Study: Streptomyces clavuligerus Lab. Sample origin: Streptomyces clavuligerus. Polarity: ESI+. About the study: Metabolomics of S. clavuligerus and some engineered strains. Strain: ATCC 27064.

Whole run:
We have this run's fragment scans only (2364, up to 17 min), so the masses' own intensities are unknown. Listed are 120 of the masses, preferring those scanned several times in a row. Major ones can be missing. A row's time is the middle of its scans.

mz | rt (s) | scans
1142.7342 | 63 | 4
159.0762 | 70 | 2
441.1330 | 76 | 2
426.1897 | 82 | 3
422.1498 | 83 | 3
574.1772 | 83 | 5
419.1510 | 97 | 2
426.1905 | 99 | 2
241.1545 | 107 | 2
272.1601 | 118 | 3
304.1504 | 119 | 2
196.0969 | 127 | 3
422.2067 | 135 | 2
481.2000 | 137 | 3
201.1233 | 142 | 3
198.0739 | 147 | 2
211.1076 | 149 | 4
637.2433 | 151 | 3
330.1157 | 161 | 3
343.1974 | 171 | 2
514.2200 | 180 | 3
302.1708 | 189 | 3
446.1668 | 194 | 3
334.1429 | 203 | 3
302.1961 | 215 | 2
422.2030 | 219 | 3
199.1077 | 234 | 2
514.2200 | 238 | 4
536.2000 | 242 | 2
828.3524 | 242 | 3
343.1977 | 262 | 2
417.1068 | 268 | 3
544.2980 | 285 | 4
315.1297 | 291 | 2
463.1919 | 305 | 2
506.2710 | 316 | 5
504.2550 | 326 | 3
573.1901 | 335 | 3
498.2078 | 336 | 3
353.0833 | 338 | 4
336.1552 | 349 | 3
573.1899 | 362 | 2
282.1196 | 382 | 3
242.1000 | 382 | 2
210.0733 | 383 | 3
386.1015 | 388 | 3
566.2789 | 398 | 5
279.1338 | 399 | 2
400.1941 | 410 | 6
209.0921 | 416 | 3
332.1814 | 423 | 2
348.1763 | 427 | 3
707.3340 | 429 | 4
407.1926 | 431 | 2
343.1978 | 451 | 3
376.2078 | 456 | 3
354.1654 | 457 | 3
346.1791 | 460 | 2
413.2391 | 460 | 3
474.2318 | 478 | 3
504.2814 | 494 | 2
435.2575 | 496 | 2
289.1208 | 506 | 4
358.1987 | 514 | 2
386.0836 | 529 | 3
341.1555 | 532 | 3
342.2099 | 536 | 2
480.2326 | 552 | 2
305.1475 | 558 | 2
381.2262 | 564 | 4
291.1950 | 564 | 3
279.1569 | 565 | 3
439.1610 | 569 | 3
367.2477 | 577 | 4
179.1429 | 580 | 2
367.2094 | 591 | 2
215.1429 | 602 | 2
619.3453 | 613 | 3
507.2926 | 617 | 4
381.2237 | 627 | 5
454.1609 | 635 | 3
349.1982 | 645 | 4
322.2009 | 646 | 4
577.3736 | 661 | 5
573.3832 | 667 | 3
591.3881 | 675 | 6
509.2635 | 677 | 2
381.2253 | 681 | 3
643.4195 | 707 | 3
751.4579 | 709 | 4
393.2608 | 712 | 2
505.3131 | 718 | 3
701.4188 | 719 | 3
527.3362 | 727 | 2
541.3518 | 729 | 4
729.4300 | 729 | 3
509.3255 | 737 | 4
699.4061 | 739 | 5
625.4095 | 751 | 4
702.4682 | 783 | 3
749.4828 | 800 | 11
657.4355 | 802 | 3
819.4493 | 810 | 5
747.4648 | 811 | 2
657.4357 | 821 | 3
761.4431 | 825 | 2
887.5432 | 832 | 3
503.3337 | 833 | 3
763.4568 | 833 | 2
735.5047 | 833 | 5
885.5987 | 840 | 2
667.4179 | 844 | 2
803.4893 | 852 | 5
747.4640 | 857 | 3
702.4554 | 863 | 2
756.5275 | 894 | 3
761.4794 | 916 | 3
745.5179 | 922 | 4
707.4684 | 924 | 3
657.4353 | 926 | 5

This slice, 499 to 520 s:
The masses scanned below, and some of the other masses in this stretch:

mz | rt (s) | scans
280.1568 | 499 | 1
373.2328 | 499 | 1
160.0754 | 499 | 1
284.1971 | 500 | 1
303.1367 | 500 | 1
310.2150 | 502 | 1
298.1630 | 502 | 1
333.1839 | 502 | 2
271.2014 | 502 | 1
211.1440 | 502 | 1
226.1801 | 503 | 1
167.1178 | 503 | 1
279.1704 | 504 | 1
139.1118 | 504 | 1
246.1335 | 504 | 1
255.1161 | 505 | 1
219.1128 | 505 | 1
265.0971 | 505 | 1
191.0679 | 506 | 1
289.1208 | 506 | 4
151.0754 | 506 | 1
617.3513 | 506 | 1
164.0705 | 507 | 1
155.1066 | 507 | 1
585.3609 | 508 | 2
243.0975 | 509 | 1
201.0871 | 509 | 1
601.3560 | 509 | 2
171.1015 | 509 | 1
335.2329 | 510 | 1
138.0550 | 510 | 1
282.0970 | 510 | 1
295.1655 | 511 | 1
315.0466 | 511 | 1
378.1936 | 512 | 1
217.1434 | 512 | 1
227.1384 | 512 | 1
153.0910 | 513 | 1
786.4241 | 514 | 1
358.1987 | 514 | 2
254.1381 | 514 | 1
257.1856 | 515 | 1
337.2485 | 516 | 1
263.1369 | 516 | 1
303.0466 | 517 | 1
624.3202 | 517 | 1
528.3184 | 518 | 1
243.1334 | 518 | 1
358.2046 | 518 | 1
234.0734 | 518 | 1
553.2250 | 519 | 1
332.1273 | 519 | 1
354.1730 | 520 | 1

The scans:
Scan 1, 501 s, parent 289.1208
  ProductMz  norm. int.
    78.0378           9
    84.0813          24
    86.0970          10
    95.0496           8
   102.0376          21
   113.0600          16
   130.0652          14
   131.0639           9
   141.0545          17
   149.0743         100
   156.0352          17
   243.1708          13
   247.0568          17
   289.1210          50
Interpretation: Formula candidates: C12H21N2O4S+, score 0.73. If right, neutral C12H20N2O4S, [M+H]+. Assuming C12H21N2O4S+: fragment formulas: 149.0743 C5H13N2OS+, 141.0545 C7H9O3+, 131.0639 C5H11N2S+, 130.0652 C9H8N+, 113.0600 C6H9O2+, 102.0376 C4H8NS+, 95.0496 C6H7O+, 86.0970 C5H12N+, 84.0813 C5H10N+, 78.0378 C2H8NS+.

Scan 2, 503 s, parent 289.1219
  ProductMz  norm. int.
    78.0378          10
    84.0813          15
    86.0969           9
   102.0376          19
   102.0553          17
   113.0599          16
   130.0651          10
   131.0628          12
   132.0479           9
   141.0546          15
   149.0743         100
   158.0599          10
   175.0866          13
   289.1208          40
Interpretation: Formula candidates: C12H21N2O4S+, score 0.86. If right, neutral C12H20N2O4S, [M+H]+. Assuming C12H21N2O4S+: assigned product ions: 175.0866 C10H11N2O+, 158.0599 C10H8NO+, 149.0743 C5H13N2OS+, 141.0546 C7H9O3+, 132.0479 C5H10NOS+, 130.0651 C9H8N+, 113.0599 C6H9O2+, 102.0553 C4H8NO2+, 102.0376 C4H8NS+, 86.0969 C5H12N+, 84.0813 C5H10N+, 78.0378 C2H8NS+.

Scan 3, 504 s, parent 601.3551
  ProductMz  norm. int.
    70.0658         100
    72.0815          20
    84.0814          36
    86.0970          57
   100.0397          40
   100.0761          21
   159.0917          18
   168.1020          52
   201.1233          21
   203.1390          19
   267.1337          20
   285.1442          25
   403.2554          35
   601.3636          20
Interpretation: [M+H]+ of C27H48N6O9; best candidate, uncertain: deferrioxamine E, O=C1CCC(O)=NCCCCCN(O)C(=O)CCC(O)=NCCCCCN(O)C(=O)CCC(O)=NCCCCCN1O.
Fragment ions:
- m/z 403.2554 C18H35N4O6+
- m/z 285.1442 C13H21N2O5+
- m/z 267.1337 C13H19N2O4+
- m/z 203.1390 C9H19N2O3+
- m/z 201.1233 C9H17N2O3+
- m/z 168.1020 C9H14NO2+
- m/z 159.0917 C10H11N2+
- m/z 100.0761 C5H10NO+
- m/z 100.0397 C4H6NO2+
- m/z 86.0970 C5H12N+
- m/z 84.0814 C5H10N+
- m/z 72.0815 C4H10N+
- m/z 70.0658 C4H8N+
Chance of each structure for C27H48N6O9 [M+H]+:
- deferrioxamine E, O=C1CCC(O)=NCCCCCN(O)C(=O)CCC(O)=NCCCCCN(O)C(=O)CCC(O)=NCCCCCN1O (0.58)
- not listed (0.42)

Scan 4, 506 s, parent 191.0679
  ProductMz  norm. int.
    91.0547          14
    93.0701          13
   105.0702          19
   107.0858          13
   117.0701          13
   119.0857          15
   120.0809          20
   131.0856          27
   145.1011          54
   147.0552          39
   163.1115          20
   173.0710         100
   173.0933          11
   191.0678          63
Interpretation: By mass alone: 119.0857 C9H11+, 107.0858 C8H11+, 105.0702 C8H9+, 93.0701 C7H9+, 91.0547 C7H7+.

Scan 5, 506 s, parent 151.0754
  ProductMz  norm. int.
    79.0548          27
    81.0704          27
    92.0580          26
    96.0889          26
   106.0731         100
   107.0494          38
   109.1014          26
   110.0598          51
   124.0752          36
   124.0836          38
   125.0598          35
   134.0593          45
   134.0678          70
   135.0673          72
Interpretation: Best ion formula, uncertain: C9H11O2+. Some main peaks are unassigned, so the spectrum may be mixed.

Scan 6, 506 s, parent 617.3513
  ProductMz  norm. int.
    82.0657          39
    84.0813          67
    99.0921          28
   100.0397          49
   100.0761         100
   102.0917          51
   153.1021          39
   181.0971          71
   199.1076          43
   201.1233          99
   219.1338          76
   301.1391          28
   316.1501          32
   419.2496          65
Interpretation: [M+H]+ of C27H48N6O10; a weak lead is O=C1CCC(=O)N(O)CCCCCNC(=O)CCC(=O)N(O)CCCCCN(O)C(=O)CCC(=O)N(O)CCCCCN1 or something close to it.
Fragment ions:
- m/z 419.2496 C18H35N4O7+
- m/z 316.1501 C13H22N3O6+
- m/z 301.1391 C13H21N2O6+
- m/z 219.1338 C9H19N2O4+
- m/z 201.1233 C9H17N2O3+
- m/z 199.1076 C9H15N2O3+
- m/z 181.0971 C9H13N2O2+
- m/z 153.1021 C8H13N2O+
- m/z 102.0917 C5H12NO+
- m/z 100.0761 C5H10NO+
- m/z 100.0397 C4H6NO2+
- m/z 99.0921 C5H11N2+
- m/z 84.0813 C5H10N+
- m/z 82.0657 C5H8N+

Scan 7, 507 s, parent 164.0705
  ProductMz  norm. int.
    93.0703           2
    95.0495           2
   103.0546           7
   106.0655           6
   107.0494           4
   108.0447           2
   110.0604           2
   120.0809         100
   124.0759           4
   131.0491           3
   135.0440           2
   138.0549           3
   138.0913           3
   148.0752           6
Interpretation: Composition C9H10NO2+; not identified further.
Fragment ions:
- m/z 120.0809 C8H10N+
- m/z 106.0655 C7H8N+
- m/z 103.0546 C8H7+

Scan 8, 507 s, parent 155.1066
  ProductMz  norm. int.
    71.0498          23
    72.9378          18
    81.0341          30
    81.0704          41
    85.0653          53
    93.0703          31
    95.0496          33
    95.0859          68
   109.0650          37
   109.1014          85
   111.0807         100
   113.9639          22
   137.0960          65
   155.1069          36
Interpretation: The ion is best explained as C9H15O2+.
Fragment ions:
- m/z 155.1069 precursor
- m/z 137.0960 C9H13O+
- m/z 111.0807 C7H11O+
- m/z 109.1014 C8H13+
- m/z 109.0650 C7H9O+
- m/z 95.0859 C7H11+
- m/z 95.0496 C6H7O+
- m/z 93.0703 C7H9+
- m/z 85.0653 C5H9O+
- m/z 81.0704 C6H9+
- m/z 81.0341 C5H5O+
- m/z 71.0498 C4H7O+

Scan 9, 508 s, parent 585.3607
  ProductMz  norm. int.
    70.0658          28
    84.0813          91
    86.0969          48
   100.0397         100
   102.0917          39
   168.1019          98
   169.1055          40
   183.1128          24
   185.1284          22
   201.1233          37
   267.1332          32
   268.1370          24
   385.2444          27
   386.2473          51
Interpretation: [M+H]+ of C27H48N6O8. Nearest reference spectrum dehydroxynocardamine, O=C1CCC(O)=NCCCCCN=C(O)CCC(O)=NCCCCCN(O)C(=O)CCC(O)=NCCCCCN1O; the fit is partial, so an isomer is as likely.
Fragment ions:
- m/z 385.2444 C18H33N4O5+
- m/z 267.1332 C11H17N5O3+•
- m/z 201.1233 C9H17N2O3+
- m/z 185.1284 C9H17N2O2+
- m/z 183.1128 C9H15N2O2+
- m/z 168.1019 C9H14NO2+
- m/z 102.0917 C5H12NO+
- m/z 100.0397 C4H6NO2+
- m/z 86.0969 C5H12N+
- m/z 84.0813 C5H10N+
- m/z 70.0658 C4H8N+

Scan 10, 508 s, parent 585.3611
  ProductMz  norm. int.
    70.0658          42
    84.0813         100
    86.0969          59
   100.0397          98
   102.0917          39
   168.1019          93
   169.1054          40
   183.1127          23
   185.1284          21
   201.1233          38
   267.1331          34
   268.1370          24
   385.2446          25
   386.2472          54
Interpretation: C27H48N6O8, [M+H]+: dehydroxynocardamine or an isomer (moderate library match). O=C1CCC(O)=NCCCCCN=C(O)CCC(O)=NCCCCCN(O)C(=O)CCC(O)=NCCCCCN1O.
Fragment ions:
- m/z 385.2446 C18H33N4O5+
- m/z 267.1331 C11H17N5O3+•
- m/z 201.1233 C9H17N2O3+
- m/z 185.1284 C9H17N2O2+
- m/z 183.1127 C9H15N2O2+
- m/z 168.1019 C9H14NO2+
- m/z 102.0917 C5H12NO+
- m/z 100.0397 C4H6NO2+
- m/z 86.0969 C5H12N+
- m/z 84.0813 C5H10N+

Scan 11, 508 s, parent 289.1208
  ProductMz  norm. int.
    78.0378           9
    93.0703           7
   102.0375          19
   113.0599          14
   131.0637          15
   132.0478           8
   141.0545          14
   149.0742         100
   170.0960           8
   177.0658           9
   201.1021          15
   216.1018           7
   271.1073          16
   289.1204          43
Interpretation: Formula candidates: C12H21N2O4S+, score 0.74. If right, neutral C12H20N2O4S, [M+H]+. Assuming C12H21N2O4S+: fragment formulas: 201.1021 C12H13N2O+, 177.0658 C9H9N2O2+, 149.0742 C5H13N2OS+, 141.0545 C7H9O3+, 132.0478 C5H10NOS+, 131.0637 C5H11N2S+, 113.0599 C6H9O2+, 102.0375 C4H8NS+, 93.0703 C7H9+, 78.0378 C2H8NS+.

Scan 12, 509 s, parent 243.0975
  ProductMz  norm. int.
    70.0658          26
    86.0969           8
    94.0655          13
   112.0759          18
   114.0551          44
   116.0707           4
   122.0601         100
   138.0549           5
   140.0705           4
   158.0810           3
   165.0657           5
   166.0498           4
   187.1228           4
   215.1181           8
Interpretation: Composition C10H15N2O5+; not identified further.
Fragment ions:
- m/z 165.0657 C8H9N2O2+
- m/z 138.0549 C7H8NO2+
- m/z 122.0601 C7H8NO+
- m/z 114.0551 C5H8NO2+
- m/z 112.0759 C6H10NO+
- m/z 94.0655 C6H8N+
- m/z 86.0969 C5H12N+
- m/z 70.0658 C4H8N+

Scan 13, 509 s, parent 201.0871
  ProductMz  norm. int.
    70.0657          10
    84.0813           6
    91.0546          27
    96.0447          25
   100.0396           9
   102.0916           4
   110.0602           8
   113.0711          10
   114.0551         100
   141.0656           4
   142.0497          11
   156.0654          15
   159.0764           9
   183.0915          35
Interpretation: Composition C8H13N2O4+; not identified further. Likely class: Carboxylic acids and derivatives.
Fragment ions:
- m/z 159.0764 C6H11N2O3+
- m/z 156.0654 C7H10NO3+
- m/z 142.0497 C6H8NO3+
- m/z 141.0656 C6H9N2O2+
- m/z 114.0551 C5H8NO2+
- m/z 113.0711 C5H9N2O+
- m/z 110.0602 C6H8NO+
- m/z 102.0916 C5H12NO+
- m/z 100.0396 C4H6NO2+
- m/z 96.0447 C5H6NO+
- m/z 91.0546 C7H7+
- m/z 84.0813 C5H10N+
- m/z 70.0657 C4H8N+

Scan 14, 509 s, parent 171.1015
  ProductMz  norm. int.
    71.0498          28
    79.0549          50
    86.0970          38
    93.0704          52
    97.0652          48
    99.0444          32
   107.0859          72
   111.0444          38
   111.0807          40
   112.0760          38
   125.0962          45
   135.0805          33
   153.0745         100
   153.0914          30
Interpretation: Neutral losses: 2 H2O to 135.0805, CH2O2 to 125.0962, C2H4O2 to 111.0807, CH2O2 + H2O to 107.0859. By mass alone: 153.0914 C9H13O2+, 125.0962 C8H13O+, 112.0760 C6H10NO+, 111.0807 C7H11O+, 111.0444 C6H7O2+, 107.0859 C8H11+, 99.0444 C5H7O2+, 97.0652 C6H9O+, 93.0704 C7H9+.

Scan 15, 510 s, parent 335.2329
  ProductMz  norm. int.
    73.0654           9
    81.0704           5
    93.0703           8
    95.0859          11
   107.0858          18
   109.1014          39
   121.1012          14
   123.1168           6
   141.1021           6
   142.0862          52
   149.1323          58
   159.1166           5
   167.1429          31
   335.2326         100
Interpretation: Ion C19H31N2O3+, likely [M+H]+ of C19H30N2O3; structure open.
Fragment ions:
- m/z 335.2326 precursor
- m/z 167.1429 C11H19O+
- m/z 159.1166 C12H15+
- m/z 149.1323 C11H17+
- m/z 142.0862 C7H12NO2+
- m/z 141.1021 C7H13N2O+
- m/z 123.1168 C9H15+
- m/z 121.1012 C9H13+
- m/z 109.1014 C8H13+
- m/z 107.0858 C8H11+
- m/z 95.0859 C7H11+
- m/z 93.0703 C7H9+
- m/z 81.0704 C6H9+
- m/z 73.0654 C4H9O+

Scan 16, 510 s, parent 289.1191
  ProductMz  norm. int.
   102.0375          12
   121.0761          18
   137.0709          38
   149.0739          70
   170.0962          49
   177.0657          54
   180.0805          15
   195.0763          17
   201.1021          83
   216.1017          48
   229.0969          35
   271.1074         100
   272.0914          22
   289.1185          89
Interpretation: Ion C15H17N2O4+, likely [M+H]+ of C15H16N2O4; structure open.
Fragment ions:
- m/z 289.1185 precursor
- m/z 272.0914 C15H14NO4+
- m/z 271.1074 C15H15N2O3+
- m/z 229.0969 C13H13N2O2+
- m/z 216.1017 C13H14NO2+
- m/z 201.1021 C12H13N2O+
- m/z 195.0763 C9H11N2O3+
- m/z 180.0805 C13H10N+
- m/z 177.0657 C9H9N2O2+
- m/z 170.0962 C12H12N+
- m/z 137.0709 C7H9N2O+
- m/z 121.0761 C7H9N2+

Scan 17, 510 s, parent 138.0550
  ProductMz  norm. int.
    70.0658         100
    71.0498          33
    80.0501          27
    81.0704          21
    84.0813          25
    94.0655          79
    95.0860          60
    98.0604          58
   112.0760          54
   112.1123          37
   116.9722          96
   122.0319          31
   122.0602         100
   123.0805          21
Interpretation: Composition C7H8NO2+; not identified further.

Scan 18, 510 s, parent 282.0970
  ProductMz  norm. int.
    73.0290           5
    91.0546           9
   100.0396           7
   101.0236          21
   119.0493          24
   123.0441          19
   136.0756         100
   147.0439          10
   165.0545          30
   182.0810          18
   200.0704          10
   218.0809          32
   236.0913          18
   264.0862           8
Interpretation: Likely O=C(O)CCC(=O)NC(Cc1ccc(O)cc1)C(=O)O (C13H15NO6, [M+H]+). Likely class: Carboxylic acids and derivatives.
Fragment ions:
- m/z 264.0862 C13H14NO5+
- m/z 236.0913 C12H14NO4+
- m/z 218.0809 C12H12NO3+
- m/z 200.0704 C12H10NO2+
- m/z 182.0810 C9H12NO3+ from *NC(Cc1ccc(O)cc1)C(=O)O
- m/z 165.0545 C9H9O3+ from *C(Cc1ccc(O)cc1)C(=O)O
- m/z 147.0439 C9H7O2+
- m/z 136.0756 C8H10NO+ tyrosine immonium
- m/z 123.0441 C7H7O2+
- m/z 119.0493 C8H7O+
- m/z 101.0236 C4H5O3+ from *C(=O)CCC(=O)O
- m/z 100.0396 C4H6NO2+
- m/z 91.0546 C7H7+ benzyl/tropylium
- m/z 73.0290 C3H5O2+
Chance of each structure for C13H15NO6 [M+H]+:
- O=C(O)CCC(=O)NC(Cc1ccc(O)cc1)C(=O)O (0.74)
- not listed (0.26)

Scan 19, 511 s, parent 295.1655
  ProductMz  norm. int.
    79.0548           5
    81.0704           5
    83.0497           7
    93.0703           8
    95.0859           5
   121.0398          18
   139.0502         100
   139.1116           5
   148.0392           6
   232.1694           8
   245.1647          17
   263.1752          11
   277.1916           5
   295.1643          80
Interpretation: Formula candidates: C15H23N2O4+, score 0.87. If right, neutral C15H22N2O4, [M+H]+. Assuming C15H23N2O4+: assigned ions: 148.0392 C8H6NO2+, 139.1116 C9H15O+, 139.0502 C6H7N2O2+, 121.0398 C6H5N2O+, 95.0859 C7H11+, 93.0703 C7H9+, 83.0497 C5H7O+, 81.0704 C6H9+, 79.0548 C6H7+.

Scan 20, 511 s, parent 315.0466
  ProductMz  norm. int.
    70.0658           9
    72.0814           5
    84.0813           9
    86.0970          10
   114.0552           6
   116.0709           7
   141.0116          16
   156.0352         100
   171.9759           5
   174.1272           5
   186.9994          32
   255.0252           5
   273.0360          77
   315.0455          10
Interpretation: Neutral losses: C2H2O to 273.0360. Formula candidates: C12H15N2O4S2+, score 0.75. If right, neutral C12H14N2O4S2, [M+H]+. Assuming C12H15N2O4S2+: fragments: 273.0360 C10H13N2O3S2+, 255.0252 C10H11N2O2S2+, 186.9994 C6H7N2OS2+, 141.0116 C5H5N2OS+, 116.0709 C5H10NO2+, 114.0552 C5H8NO2+, 84.0813 C5H10N+, 72.0814 C4H10N+, 70.0658 C4H8N+.

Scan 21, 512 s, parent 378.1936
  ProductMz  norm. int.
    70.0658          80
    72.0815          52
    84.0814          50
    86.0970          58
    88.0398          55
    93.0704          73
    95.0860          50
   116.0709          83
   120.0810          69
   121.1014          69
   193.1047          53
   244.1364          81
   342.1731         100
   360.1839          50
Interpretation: Neutral losses: H2O to 360.1839, 2 H2O to 342.1731. Formula candidates: C17H32NO6S+, score 0.79. If right, neutral C17H31NO6S, [M+H]+. Assuming C17H32NO6S+: assigned product ions: 360.1839 C17H30NO5S+, 342.1731 C17H28NO4S+, 244.1364 C12H22NO2S+, 193.1047 C12H17S+, 121.1014 C9H13+, 120.0810 C8H10N+, 116.0709 C5H10NO2+, 95.0860 C7H11+, 93.0704 C7H9+, 88.0398 C3H6NO2+, 86.0970 C5H12N+, 84.0814 C5H10N+, 72.0815 C4H10N+, 70.0658 C4H8N+.

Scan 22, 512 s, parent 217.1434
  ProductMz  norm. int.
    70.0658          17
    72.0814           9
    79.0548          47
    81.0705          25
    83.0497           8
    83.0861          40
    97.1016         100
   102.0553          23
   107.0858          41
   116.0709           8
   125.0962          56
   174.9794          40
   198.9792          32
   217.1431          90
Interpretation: By mass alone: 125.0962 C8H13O+, 97.1016 C7H13+, 83.0861 C6H11+, 83.0497 C5H7O+, 81.0705 C6H9+.

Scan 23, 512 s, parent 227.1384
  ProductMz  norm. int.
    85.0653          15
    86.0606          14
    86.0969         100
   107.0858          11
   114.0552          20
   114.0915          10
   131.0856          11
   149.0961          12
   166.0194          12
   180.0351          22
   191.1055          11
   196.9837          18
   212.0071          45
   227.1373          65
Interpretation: By mass alone: 149.0961 C10H13O+, 114.0915 C6H12NO+, 114.0552 C5H8NO2+, 107.0858 C8H11+, 86.0969 C5H12N+, 86.0606 C4H8NO+, 85.0653 C5H9O+. Commonly read as 86.0969 (leucine or isoleucine immonium), though other structures fit.

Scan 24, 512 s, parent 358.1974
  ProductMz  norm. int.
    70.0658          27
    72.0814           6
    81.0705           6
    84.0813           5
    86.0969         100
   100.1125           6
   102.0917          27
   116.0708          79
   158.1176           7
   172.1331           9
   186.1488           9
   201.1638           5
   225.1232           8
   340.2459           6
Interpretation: Ion C16H28N3O6+, likely [M+H]+ of C16H27N3O6; structure open.
Fragment ions:
- m/z 225.1232 C11H17N2O3+
- m/z 201.1638 C15H21+
- m/z 186.1488 C10H20NO2+
- m/z 172.1331 C9H18NO2+
- m/z 158.1176 C8H16NO2+
- m/z 116.0708 C5H10NO2+
- m/z 102.0917 C5H12NO+
- m/z 100.1125 C6H14N+
- m/z 86.0969 C5H12N+
- m/z 84.0813 C5H10N+
- m/z 81.0705 C6H9+
- m/z 72.0814 C4H10N+
- m/z 70.0658 C4H8N+

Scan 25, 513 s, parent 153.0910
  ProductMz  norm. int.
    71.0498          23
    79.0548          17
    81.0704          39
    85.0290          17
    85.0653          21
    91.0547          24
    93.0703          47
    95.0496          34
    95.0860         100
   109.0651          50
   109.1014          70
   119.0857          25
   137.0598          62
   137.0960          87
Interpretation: Composition C9H13O2+; not identified further.
Fragment ions:
- m/z 137.0598 C8H9O2+
- m/z 109.1014 C8H13+
- m/z 109.0651 C7H9O+
- m/z 95.0860 C7H11+
- m/z 95.0496 C6H7O+
- m/z 93.0703 C7H9+
- m/z 91.0547 C7H7+
- m/z 85.0653 C5H9O+
- m/z 85.0290 C4H5O2+
- m/z 81.0704 C6H9+
- m/z 79.0548 C6H7+
- m/z 71.0498 C4H7O+

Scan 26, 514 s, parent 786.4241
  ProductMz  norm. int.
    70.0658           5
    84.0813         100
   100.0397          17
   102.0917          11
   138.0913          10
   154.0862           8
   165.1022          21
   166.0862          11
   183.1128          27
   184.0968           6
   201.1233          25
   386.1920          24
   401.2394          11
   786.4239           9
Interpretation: By mass alone: 165.1022 C9H13N2O+, 154.0862 C8H12NO2+, 138.0913 C8H12NO+, 102.0917 C5H12NO+, 100.0397 C4H6NO2+, 84.0813 C5H10N+. Commonly read as 84.0813 (lysine or pipecolate immonium), though other structures fit.

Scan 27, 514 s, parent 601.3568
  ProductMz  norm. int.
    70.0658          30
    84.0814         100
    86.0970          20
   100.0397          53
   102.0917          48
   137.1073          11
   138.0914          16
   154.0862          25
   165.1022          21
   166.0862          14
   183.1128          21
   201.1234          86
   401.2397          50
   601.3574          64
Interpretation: [M+H]+, C27H48N6O9, C1(=O)CCC(=O)NCCCCCN(O)C(=O)CCC(=O)NCCCCCN(O)C(=O)CCC(=O)NCCCCCN1O, deferrioxamine E [level 2]. Class: Phenylpropanoids and polyketides / Macrolactams.
Fragment ions:
- m/z 601.3574 precursor
- m/z 401.2397 C18H33N4O6+
- m/z 201.1234 C9H17N2O3+
- m/z 183.1128 C9H15N2O2+
- m/z 166.0862 C9H12NO2+
- m/z 165.1022 C9H13N2O+
- m/z 154.0862 C8H12NO2+
- m/z 138.0914 C8H12NO+
- m/z 137.1073 C8H13N2+
- m/z 102.0917 C5H12NO+
- m/z 100.0397 C4H6NO2+
- m/z 86.0970 C5H12N+
- m/z 84.0814 C5H10N+
- m/z 70.0658 C4H8N+

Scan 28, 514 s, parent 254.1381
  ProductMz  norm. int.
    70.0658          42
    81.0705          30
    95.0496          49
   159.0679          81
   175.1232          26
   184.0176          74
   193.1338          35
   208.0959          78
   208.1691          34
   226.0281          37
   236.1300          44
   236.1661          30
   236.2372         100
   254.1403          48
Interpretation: Neutral losses: C2H6O to 208.0959. By mass alone: 95.0496 C6H7O+, 81.0705 C6H9+.

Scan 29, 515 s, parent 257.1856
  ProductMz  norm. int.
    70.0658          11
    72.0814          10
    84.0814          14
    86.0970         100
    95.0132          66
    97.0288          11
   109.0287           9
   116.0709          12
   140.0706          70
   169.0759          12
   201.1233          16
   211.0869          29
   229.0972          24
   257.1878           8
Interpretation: Best ion formula, uncertain: C13H25N2O3+.
Fragment ions:
- m/z 257.1878 precursor
- m/z 201.1233 C9H17N2O3+
- m/z 140.0706 C7H10NO2+
- m/z 116.0709 C5H10NO2+
- m/z 109.0287 C6H5O2+
- m/z 97.0288 C5H5O2+
- m/z 95.0132 C5H3O2+
- m/z 86.0970 C5H12N+
- m/z 84.0814 C5H10N+
- m/z 72.0814 C4H10N+
- m/z 70.0658 C4H8N+

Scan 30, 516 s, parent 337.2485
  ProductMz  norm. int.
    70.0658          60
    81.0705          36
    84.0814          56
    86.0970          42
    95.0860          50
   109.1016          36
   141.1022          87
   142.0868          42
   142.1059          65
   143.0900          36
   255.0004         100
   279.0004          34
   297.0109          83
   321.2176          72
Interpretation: By mass alone: 142.0868 C7H12NO2+, 141.1022 C7H13N2O+, 109.1016 C8H13+, 95.0860 C7H11+, 86.0970 C5H12N+, 84.0814 C5H10N+, 81.0705 C6H9+. Commonly read as 86.0970 (leucine or isoleucine immonium), 84.0814 (lysine or pipecolate immonium), though other structures fit.

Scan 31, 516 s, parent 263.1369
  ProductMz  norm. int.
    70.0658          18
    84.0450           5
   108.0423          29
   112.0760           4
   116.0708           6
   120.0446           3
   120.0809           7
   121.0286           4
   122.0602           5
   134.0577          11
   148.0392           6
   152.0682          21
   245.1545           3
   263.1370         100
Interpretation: Best ion formula, uncertain: C12H20N2NaO3+. A better scan would help confirm this.
Fragment ions:
- m/z 263.1370 precursor
- m/z 152.0682 C6H11NNaO2+
- m/z 134.0577 C6H9NNaO+
- m/z 122.0602 C7H8NO+
- m/z 121.0286 C7H5O2+
- m/z 120.0809 C8H10N+
- m/z 120.0446 C7H6NO+
- m/z 116.0708 C5H10NO2+
- m/z 112.0760 C6H10NO+
- m/z 108.0423 C4H7NNaO+
- m/z 84.0450 C4H6NO+
- m/z 70.0658 C4H8N+
Chance of each structure for C12H20N2O3 [M+Na]+:
- 1-[1-[1-(2-oxopyrrolidin-1-yl)ethoxy]ethyl]pyrrolidin-2-one, CC(OC(C)N1CCCC1=O)N1CCCC1=O (0.18)
- C=C(C)C(=O)NC(C)OC(C)NC(=O)C(=C)C (0.04)
- not listed (0.78)

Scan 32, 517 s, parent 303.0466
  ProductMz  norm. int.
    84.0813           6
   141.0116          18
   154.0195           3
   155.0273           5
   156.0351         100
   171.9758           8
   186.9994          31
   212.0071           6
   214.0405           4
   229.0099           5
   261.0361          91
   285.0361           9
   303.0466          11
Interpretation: Ion C11H15N2O4S2+, likely [M+H]+ of C11H14N2O4S2; structure open.
Fragment ions:
- m/z 303.0466 precursor
- m/z 285.0361 C11H13N2O3S2+
- m/z 261.0361 C9H13N2O3S2+
- m/z 229.0099 C8H9N2O2S2+
- m/z 186.9994 C6H7N2OS2+
- m/z 156.0351 C6H8N2OS+•
- m/z 155.0273 C6H7N2OS+
- m/z 141.0116 C5H5N2OS+
- m/z 84.0813 C5H10N+

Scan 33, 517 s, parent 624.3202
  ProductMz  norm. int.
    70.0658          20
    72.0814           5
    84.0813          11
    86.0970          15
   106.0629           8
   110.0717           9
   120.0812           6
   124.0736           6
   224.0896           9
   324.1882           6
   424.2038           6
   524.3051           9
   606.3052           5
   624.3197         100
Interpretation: Ion C27H47N5NaO10+, likely [M+Na]+ of C27H47N5O10; structure open. A better scan would help confirm this.
Fragment ions:
- m/z 624.3197 precursor
- m/z 524.3051 C23H43N5NaO7+
- m/z 424.2038 C15H30N5O9+
- m/z 324.1882 C11H26N5O6+
- m/z 224.0896 C9H15NNaO4+
- m/z 124.0736 C5H11NNaO+
- m/z 120.0812 C8H10N+
- m/z 110.0717 C5H8N3+
- m/z 106.0629 C5H9NNa+
- m/z 86.0970 C5H12N+
- m/z 84.0813 C5H10N+
- m/z 72.0814 C4H10N+
- m/z 70.0658 C4H8N+
Chance of each structure for C27H47N5O10 [M+Na]+:
- O=C1CCC(=O)N(O)CCCCCNC(=O)CCC(=O)N(O)CCCCCOC(=O)CCC(=O)N(O)CCCCCN1 (0.33)
- not listed (0.67)

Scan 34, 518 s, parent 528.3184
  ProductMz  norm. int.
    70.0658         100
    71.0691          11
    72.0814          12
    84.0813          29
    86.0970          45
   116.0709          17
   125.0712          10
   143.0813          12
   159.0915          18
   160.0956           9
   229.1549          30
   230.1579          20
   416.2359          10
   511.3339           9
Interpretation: By mass alone: 159.0915 C10H11N2+, 143.0813 C6H11N2O2+, 125.0712 C6H9N2O+, 116.0709 C5H10NO2+, 86.0970 C5H12N+, 84.0813 C5H10N+. Commonly read as 159.0915 (tryptophan immonium), 86.0970 (leucine or isoleucine immonium), 84.0813 (lysine or pipecolate immonium), though other structures fit.

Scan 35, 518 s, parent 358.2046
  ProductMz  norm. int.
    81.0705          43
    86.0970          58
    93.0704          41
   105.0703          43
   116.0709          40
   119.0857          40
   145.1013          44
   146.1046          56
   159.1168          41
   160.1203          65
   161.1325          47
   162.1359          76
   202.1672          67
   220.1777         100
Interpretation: By mass alone: 161.1325 C12H17+, 159.1168 C12H15+, 145.1013 C11H13+, 119.0857 C9H11+, 116.0709 C5H10NO2+, 105.0703 C8H9+, 93.0704 C7H9+, 86.0970 C5H12N+, 81.0705 C6H9+. Commonly read as 86.0970 (leucine or isoleucine immonium), though other structures fit.

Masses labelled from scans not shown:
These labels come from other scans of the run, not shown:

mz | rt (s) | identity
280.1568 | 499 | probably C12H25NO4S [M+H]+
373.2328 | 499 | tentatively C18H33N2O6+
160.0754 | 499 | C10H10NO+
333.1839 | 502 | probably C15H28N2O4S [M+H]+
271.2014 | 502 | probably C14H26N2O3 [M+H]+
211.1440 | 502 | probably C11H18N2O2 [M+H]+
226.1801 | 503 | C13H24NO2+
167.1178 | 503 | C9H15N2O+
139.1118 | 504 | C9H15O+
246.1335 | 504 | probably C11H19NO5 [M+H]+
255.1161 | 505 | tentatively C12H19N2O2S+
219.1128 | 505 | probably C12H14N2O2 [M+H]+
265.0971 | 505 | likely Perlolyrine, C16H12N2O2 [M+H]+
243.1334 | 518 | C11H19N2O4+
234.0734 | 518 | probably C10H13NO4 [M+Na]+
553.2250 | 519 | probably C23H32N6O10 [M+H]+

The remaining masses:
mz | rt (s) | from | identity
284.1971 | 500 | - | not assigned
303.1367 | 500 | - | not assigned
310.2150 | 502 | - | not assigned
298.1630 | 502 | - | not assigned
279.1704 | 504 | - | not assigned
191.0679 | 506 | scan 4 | not assigned
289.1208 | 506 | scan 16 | probably C15H16N2O4 [M+H]+
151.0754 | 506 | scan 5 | tentatively C9H11O2+ (the spectrum may be mixed)
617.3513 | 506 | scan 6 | tentatively O=C1CCC(=O)N(O)CCCCCNC(=O)CCC(=O)N(O)CCCCCN(O)C(=O)CCC(=O)N(O)CCCCCN1 or an isomer, C27H48N6O10 [M+H]+
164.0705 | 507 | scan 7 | C9H10NO2+
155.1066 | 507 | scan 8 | C9H15O2+
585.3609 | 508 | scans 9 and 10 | tentatively dehydroxynocardamine or an isomer, C27H48N6O8 [M+H]+
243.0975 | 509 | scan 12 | C10H15N2O5+
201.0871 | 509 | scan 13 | C8H13N2O4+
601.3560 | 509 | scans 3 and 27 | putatively deferrioxamine E, C27H48N6O9 [M+H]+
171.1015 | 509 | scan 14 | not assigned
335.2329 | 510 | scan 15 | probably C19H30N2O3 [M+H]+
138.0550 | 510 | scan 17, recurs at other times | probably C7H8NO2+ (perhaps background, or a peak's tail)
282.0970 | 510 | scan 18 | likely O=C(O)CCC(=O)NC(Cc1ccc(O)cc1)C(=O)O, C13H15NO6 [M+H]+
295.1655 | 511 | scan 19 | not assigned
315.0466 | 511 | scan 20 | not assigned
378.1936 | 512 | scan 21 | not assigned
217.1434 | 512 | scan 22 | not assigned
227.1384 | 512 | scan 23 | not assigned
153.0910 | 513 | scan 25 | C9H13O2+
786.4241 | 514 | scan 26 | not assigned
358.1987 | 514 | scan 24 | probably C16H27N3O6 [M+H]+
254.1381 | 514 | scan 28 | not assigned
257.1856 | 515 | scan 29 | tentatively C13H25N2O3+
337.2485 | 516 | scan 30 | not assigned
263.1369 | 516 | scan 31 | tentatively C12H20N2NaO3+
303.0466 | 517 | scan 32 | probably C11H14N2O4S2 [M+H]+
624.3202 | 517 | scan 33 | probably C27H47N5O10 [M+Na]+
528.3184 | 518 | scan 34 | not assigned
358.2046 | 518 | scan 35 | not assigned
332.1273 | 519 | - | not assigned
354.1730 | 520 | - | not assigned